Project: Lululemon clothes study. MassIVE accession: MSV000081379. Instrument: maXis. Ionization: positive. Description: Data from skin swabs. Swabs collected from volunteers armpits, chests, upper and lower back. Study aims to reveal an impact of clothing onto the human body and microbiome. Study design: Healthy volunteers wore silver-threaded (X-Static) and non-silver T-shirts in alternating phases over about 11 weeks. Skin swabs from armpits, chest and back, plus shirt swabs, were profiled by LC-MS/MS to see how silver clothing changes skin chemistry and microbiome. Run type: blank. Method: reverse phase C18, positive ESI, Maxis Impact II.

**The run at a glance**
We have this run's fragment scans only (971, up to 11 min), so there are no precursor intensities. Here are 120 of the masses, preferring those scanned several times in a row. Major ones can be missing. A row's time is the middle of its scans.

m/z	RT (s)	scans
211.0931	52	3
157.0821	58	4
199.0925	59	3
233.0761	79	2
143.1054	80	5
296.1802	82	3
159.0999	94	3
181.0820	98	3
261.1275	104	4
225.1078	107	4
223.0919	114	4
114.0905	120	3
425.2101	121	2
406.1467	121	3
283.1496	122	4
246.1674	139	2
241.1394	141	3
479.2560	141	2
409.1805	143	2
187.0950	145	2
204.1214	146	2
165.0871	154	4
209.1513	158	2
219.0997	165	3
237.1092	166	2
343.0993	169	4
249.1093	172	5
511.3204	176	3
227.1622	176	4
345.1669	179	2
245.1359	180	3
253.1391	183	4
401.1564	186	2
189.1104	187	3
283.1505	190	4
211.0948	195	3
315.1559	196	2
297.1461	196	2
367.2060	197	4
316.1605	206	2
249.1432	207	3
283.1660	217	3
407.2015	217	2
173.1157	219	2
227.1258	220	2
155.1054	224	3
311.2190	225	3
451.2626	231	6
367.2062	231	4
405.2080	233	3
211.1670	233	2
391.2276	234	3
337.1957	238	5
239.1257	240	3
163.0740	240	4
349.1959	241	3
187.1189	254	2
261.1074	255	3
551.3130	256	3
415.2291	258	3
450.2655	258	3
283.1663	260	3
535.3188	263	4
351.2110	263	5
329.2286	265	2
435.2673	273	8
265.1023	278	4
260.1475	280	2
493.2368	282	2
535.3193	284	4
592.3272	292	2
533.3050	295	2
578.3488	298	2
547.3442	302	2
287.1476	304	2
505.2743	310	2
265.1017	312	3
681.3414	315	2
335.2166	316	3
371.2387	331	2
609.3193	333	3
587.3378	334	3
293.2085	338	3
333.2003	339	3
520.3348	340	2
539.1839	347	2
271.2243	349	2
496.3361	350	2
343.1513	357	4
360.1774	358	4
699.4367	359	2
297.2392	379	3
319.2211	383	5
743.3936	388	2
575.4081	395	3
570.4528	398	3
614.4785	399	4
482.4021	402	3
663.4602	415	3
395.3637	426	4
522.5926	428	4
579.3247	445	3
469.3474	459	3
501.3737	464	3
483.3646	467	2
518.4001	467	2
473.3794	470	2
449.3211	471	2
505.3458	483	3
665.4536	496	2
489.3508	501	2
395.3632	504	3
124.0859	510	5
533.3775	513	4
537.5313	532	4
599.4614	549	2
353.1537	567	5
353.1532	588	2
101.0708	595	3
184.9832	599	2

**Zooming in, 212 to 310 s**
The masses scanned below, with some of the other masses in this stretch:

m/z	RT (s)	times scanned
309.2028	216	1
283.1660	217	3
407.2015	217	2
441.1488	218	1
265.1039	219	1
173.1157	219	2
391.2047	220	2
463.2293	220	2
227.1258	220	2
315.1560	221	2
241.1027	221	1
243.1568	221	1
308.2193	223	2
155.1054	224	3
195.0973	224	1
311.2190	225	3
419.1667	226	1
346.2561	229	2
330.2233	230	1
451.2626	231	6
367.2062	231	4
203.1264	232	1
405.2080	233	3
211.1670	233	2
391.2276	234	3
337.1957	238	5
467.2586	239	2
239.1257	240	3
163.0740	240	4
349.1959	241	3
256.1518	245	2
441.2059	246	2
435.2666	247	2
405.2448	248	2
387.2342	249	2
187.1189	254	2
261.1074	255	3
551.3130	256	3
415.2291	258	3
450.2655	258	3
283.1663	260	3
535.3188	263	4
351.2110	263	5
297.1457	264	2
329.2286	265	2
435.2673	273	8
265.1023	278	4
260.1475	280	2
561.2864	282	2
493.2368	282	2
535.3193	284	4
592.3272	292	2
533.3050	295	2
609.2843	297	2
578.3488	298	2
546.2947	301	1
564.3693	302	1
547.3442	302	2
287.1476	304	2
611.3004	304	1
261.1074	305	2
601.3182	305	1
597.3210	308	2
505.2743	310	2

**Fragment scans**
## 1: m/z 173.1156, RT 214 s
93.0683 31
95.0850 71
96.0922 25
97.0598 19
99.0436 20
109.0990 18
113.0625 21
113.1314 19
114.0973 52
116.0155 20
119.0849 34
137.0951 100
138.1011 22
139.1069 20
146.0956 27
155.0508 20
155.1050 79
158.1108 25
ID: Ion formula probably C9H17O3+. (p = 0.59).
Peaks: 155.1050 C9H15O2+ (loss of H2O); 137.0951 C9H13O+ (loss of 2 H2O); 119.0849 C9H11+ (loss of 3 H2O); 99.0436 C5H7O2+ (loss of C4H10O); 95.0850 C7H11+ (loss of C2H6O3); 93.0683 C7H9+

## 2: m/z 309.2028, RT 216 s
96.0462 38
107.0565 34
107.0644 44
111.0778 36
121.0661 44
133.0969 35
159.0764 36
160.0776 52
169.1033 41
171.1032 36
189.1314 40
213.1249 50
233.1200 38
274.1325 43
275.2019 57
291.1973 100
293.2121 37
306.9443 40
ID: Ion formula probably C18H29O4+. A better scan would help confirm this.

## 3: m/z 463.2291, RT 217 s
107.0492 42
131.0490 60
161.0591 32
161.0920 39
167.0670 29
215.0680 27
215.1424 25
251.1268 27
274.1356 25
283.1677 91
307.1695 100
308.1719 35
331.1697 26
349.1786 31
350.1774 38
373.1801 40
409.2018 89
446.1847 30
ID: Ion formula probably C25H35O8+. A better scan would help confirm this. (p = 0.80).
Peaks: 409.2018 C25H29O5+ (loss of 3 H2O); 373.1801 C25H25O3+; 349.1786 C23H25O3+; 331.1697 C23H23O2+; 283.1677 C19H23O2+ (loss of C6H12O6); 251.1268 C14H19O4+; 215.1424 C15H19O+; 215.0680 C13H11O3+; 161.0591 C10H9O2+; 131.0490 C9H7O+; 107.0492 C7H7O+

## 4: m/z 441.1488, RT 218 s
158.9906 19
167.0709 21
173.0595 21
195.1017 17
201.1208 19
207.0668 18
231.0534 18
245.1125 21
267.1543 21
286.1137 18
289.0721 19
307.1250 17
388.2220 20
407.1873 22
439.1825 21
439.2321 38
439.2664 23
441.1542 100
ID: Ion formula probably C22H26NaO8+. This ion alone may not settle the call. Some main peaks are unassigned, so the spectrum may be mixed.

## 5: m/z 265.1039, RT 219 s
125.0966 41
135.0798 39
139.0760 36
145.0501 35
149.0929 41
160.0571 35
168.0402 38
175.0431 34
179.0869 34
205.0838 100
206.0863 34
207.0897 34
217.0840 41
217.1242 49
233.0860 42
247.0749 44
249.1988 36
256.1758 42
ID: Ion formula probably C14H17O5+. A better scan would help confirm this.

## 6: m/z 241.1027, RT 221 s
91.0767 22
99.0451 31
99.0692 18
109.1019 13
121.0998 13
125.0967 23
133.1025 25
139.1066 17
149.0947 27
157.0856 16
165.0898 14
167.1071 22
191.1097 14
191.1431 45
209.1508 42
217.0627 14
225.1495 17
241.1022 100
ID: Fragments with one fitting formula: 109.1019 C8H13+.

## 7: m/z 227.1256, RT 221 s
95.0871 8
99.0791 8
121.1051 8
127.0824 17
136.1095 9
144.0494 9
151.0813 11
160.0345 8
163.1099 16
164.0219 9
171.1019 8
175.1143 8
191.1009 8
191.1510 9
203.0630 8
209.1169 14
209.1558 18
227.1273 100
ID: Composition C12H19O4+; not identified further. A better scan would help confirm this.

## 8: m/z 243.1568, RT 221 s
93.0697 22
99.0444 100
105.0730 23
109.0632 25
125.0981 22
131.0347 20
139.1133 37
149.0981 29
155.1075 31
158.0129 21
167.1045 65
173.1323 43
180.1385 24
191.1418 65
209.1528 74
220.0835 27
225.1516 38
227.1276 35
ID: Ion formula probably C13H23O4+. A better scan would help confirm this.

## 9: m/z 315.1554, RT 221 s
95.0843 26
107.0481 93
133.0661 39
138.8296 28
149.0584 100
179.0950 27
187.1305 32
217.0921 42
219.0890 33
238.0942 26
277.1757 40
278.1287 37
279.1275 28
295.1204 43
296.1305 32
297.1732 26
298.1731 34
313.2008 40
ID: Ion formula probably C19H23O4+. A better scan would help confirm this. Some main peaks are unassigned, so the spectrum may be mixed.

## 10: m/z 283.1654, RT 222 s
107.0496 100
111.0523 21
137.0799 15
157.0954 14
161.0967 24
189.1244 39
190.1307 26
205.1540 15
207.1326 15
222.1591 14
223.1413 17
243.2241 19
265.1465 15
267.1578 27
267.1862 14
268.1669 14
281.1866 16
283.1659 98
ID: Ion formula probably C19H23O2+. A better scan would help confirm this. Some main peaks are unassigned, so the spectrum may be mixed.

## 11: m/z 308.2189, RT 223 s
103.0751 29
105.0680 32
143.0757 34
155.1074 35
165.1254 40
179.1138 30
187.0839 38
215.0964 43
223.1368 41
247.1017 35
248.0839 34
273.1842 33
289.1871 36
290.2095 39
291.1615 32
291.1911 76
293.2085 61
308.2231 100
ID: Ion formula probably C18H30NO3+. A better scan would help confirm this. Some main peaks are unassigned, so the spectrum may be mixed.

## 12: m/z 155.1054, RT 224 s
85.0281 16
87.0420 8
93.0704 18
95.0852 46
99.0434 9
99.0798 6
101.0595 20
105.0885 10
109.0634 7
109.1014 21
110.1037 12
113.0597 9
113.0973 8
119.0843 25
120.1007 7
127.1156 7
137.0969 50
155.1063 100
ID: Likely formula C9H14O2 ([M+H]+, ion C9H15O2+). A better scan would help confirm this. (p = 0.84).
Candidates for C9H14O2 [M+H]+, with the chance of each: 0.13 5-pent-1-enyloxolan-2-one, CCCC=CC1CCC(=O)O1; 0.04 5-(3-methylbut-1-enyl)oxolan-2-one, CC(C)C=CC1CCC(=O)O1; 0.83 not listed
Peaks: 155.1063 precursor; 137.0969 C9H13O+ (loss of H2O); 119.0843 C9H11+ (loss of 2 H2O); 113.0973 C7H13O+ (loss of C2H2O); 113.0597 C6H9O2+ (loss of C3H6); 109.1014 C8H13+ (loss of CH2O2); 109.0634 C7H9O+ (loss of C2H6O); 101.0595 C5H9O2+ (loss of C4H6); 99.0798 C6H11O+ (loss of C3H4O); 99.0434 C5H7O2+ (loss of C4H8); 95.0852 C7H11+ (loss of C2H4O2); 93.0704 C7H9+ (loss of C2H6O2); 85.0281 C4H5O2+ (loss of C5H10)

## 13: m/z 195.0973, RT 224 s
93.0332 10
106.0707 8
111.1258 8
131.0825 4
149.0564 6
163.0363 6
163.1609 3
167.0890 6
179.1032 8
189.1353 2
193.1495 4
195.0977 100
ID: Ion formula probably C9H16NaO3+. A better scan would help confirm this.

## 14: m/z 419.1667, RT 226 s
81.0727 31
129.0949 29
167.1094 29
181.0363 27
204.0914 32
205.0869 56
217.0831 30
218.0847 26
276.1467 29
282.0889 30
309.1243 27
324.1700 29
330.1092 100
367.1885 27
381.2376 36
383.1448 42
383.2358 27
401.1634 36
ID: Ion formula probably C22H27O8+. A better scan would help confirm this.

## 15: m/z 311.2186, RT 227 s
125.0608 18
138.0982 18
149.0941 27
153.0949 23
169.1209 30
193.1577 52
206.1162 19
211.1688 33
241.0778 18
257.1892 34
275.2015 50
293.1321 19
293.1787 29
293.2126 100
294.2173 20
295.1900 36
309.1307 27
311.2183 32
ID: Ion formula probably C18H31O4+. A better scan would help confirm this.

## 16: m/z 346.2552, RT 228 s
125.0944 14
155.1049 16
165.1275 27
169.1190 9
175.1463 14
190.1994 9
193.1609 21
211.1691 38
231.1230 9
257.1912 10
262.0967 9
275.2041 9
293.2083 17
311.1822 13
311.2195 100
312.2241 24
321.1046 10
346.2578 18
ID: Ion formula probably C18H36NO5+. A better scan would help confirm this. (p = 0.73).
Candidates for C18H32O5 [M+NH4]+, with the chance of each: 0.12 CCCCCC1CCCCCC(O)CC(O)C(O)C=CC(=O)O1; 0.88 not listed
Peaks: 346.2578 precursor; 311.2195 C18H31O4+ (loss of H2O + NH3); 293.2083 C18H29O3+ (loss of 2 H2O + NH3); 257.1912 C18H25O+; 231.1230 C11H19O5+ (loss of C7H17N); 211.1691 C13H23O2+ (loss of C5H13NO3); 175.1463 C13H19+; 165.1275 C11H17O+; 155.1049 C9H15O2+ (loss of C9H21NO3); 125.0944 C8H13O+

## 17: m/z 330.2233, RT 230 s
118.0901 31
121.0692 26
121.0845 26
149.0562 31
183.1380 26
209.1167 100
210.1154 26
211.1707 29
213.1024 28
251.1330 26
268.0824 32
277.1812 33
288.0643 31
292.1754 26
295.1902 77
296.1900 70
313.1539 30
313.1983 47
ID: Ion formula probably C17H32NO5+. A better scan would help confirm this. Some main peaks are unassigned, so the spectrum may be mixed.

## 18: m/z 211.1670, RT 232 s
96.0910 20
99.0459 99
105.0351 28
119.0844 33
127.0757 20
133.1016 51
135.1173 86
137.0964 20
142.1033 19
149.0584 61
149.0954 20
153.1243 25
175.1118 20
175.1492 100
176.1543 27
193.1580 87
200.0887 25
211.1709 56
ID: Composition C13H23O2+; not identified further. A better scan would help confirm this.

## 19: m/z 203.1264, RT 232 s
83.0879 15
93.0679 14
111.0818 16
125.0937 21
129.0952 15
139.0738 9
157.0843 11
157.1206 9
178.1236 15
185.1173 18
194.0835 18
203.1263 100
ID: Likely formula C10H18O4 ([M+H]+, ion C10H19O4+).

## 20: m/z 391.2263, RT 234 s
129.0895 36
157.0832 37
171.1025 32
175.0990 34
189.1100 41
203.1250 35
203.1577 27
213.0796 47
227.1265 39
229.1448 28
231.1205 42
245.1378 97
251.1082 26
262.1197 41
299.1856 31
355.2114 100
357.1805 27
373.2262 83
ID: Tentatively Lubiprostone, CCCCC(F)(F)C1(O)CCC2C(CC(=O)C2CCCCCCC(=O)O)O1 (C20H32F2O5, [M+H]+). (p = 0.58).
Candidates for C20H32F2O5 [M+H]+, with the chance of each: 0.58 Lubiprostone, CCCCC(F)(F)C1(O)CCC2C(CC(=O)C2CCCCCCC(=O)O)O1; 0.42 not listed
Peaks: 355.2114 C20H29F2O3+ (loss of 2 H2O); 299.1856 C16H27O5+ (loss of C4H6F2); 251.1082 C11H17F2O4+ (loss of C9H16O); 229.1448 C12H21O4+ (loss of C8H12F2O); 171.1025 C9H15O3+; 157.0832 C9H11F2+; 129.0895 C7H13O2+

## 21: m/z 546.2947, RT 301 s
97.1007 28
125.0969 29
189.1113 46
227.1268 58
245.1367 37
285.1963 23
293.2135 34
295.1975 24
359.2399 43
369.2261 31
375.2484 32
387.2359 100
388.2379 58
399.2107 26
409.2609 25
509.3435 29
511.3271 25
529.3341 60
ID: Fragments with one fitting formula: 97.1007 C7H13+.

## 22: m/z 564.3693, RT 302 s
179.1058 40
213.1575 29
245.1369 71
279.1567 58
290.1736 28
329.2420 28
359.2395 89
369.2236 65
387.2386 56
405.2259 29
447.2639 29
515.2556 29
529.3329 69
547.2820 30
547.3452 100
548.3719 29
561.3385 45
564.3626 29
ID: Ion formula probably C28H54NO10+. This ion alone may not settle the call. (p = 0.58).
Peaks: 547.3452 C28H51O10+ (loss of NH3); 529.3329 C28H49O9+ (loss of H2O + NH3); 447.2639 C22H39O9+ (loss of C6H15NO); 387.2386 C20H35O7+ (loss of C8H19NO3); 359.2395 C19H35O6+; 290.1736 C17H24NO3+; 279.1567 C16H23O4+; 245.1369 C12H21O5+; 179.1058 C11H15O2+

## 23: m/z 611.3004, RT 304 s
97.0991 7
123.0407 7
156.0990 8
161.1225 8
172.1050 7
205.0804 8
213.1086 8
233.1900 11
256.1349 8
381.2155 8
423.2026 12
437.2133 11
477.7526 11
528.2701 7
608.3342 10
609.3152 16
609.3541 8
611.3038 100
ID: Composition C29H48NaO12+; not identified further. This ion alone may not settle the call.

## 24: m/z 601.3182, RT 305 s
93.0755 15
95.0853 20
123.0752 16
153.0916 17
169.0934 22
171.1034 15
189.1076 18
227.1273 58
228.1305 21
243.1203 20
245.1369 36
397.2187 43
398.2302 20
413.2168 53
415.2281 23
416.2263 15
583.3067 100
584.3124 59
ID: Precursor loses H2O to 583.3067.

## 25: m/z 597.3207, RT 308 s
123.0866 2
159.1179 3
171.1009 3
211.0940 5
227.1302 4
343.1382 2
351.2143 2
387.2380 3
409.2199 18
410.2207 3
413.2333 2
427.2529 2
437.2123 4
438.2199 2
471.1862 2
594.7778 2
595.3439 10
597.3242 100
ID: Ion formula probably C29H50NaO11+.
Peaks: 597.3242 precursor; 471.1862 C20H32NaO11+ (loss of C9H18); 437.2123 C21H34NaO8+ (loss of C8H16O3); 227.1302 C12H19O4+; 211.0940 C9H16NaO4+; 159.1179 C12H15+

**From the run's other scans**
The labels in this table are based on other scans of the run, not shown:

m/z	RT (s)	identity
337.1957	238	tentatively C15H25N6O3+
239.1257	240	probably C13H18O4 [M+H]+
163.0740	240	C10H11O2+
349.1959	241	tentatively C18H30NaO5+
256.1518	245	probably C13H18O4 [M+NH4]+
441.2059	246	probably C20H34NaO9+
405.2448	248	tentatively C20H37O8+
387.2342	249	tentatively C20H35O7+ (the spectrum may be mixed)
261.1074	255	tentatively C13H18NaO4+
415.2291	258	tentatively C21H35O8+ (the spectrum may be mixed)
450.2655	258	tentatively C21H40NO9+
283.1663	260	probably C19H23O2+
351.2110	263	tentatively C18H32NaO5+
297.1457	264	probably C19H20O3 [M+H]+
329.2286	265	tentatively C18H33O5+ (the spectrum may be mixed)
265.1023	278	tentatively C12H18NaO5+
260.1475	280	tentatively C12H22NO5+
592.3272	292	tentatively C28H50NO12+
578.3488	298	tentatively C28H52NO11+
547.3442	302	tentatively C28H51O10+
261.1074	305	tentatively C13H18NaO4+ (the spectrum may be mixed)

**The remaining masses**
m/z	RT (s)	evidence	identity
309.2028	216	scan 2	tentatively C18H29O4+
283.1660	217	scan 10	tentatively C19H23O2+ (the spectrum may be mixed)
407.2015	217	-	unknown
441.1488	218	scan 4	tentatively C22H26NaO8+ (the spectrum may be mixed)
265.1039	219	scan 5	tentatively C14H17O5+
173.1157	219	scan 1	tentatively C9H17O3+
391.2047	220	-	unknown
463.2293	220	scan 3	tentatively C25H35O8+
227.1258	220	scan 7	probably C12H19O4+
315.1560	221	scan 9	tentatively C19H23O4+ (the spectrum may be mixed)
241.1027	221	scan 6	unknown
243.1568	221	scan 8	tentatively C13H23O4+
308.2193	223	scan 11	tentatively C18H30NO3+ (the spectrum may be mixed)
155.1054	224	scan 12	probably C9H14O2 [M+H]+
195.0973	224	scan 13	tentatively C9H16NaO3+
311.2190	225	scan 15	tentatively C18H31O4+
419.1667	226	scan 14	tentatively C22H27O8+
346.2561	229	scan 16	tentatively C18H36NO5+
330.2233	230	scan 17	tentatively C17H32NO5+ (the spectrum may be mixed)
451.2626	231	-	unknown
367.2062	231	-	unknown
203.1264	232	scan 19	probably C10H18O4 [M+H]+
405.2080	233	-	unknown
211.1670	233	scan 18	probably C13H23O2+
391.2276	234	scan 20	tentatively Lubiprostone, C20H32F2O5 [M+H]+
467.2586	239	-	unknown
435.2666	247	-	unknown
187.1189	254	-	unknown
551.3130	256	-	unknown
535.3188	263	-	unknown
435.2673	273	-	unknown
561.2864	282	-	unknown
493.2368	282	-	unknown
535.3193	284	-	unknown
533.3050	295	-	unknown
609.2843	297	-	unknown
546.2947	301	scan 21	unknown
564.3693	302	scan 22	tentatively C28H54NO10+
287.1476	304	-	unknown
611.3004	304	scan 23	probably C29H48NaO12+
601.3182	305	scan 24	unknown
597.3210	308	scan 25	tentatively C29H50NaO11+
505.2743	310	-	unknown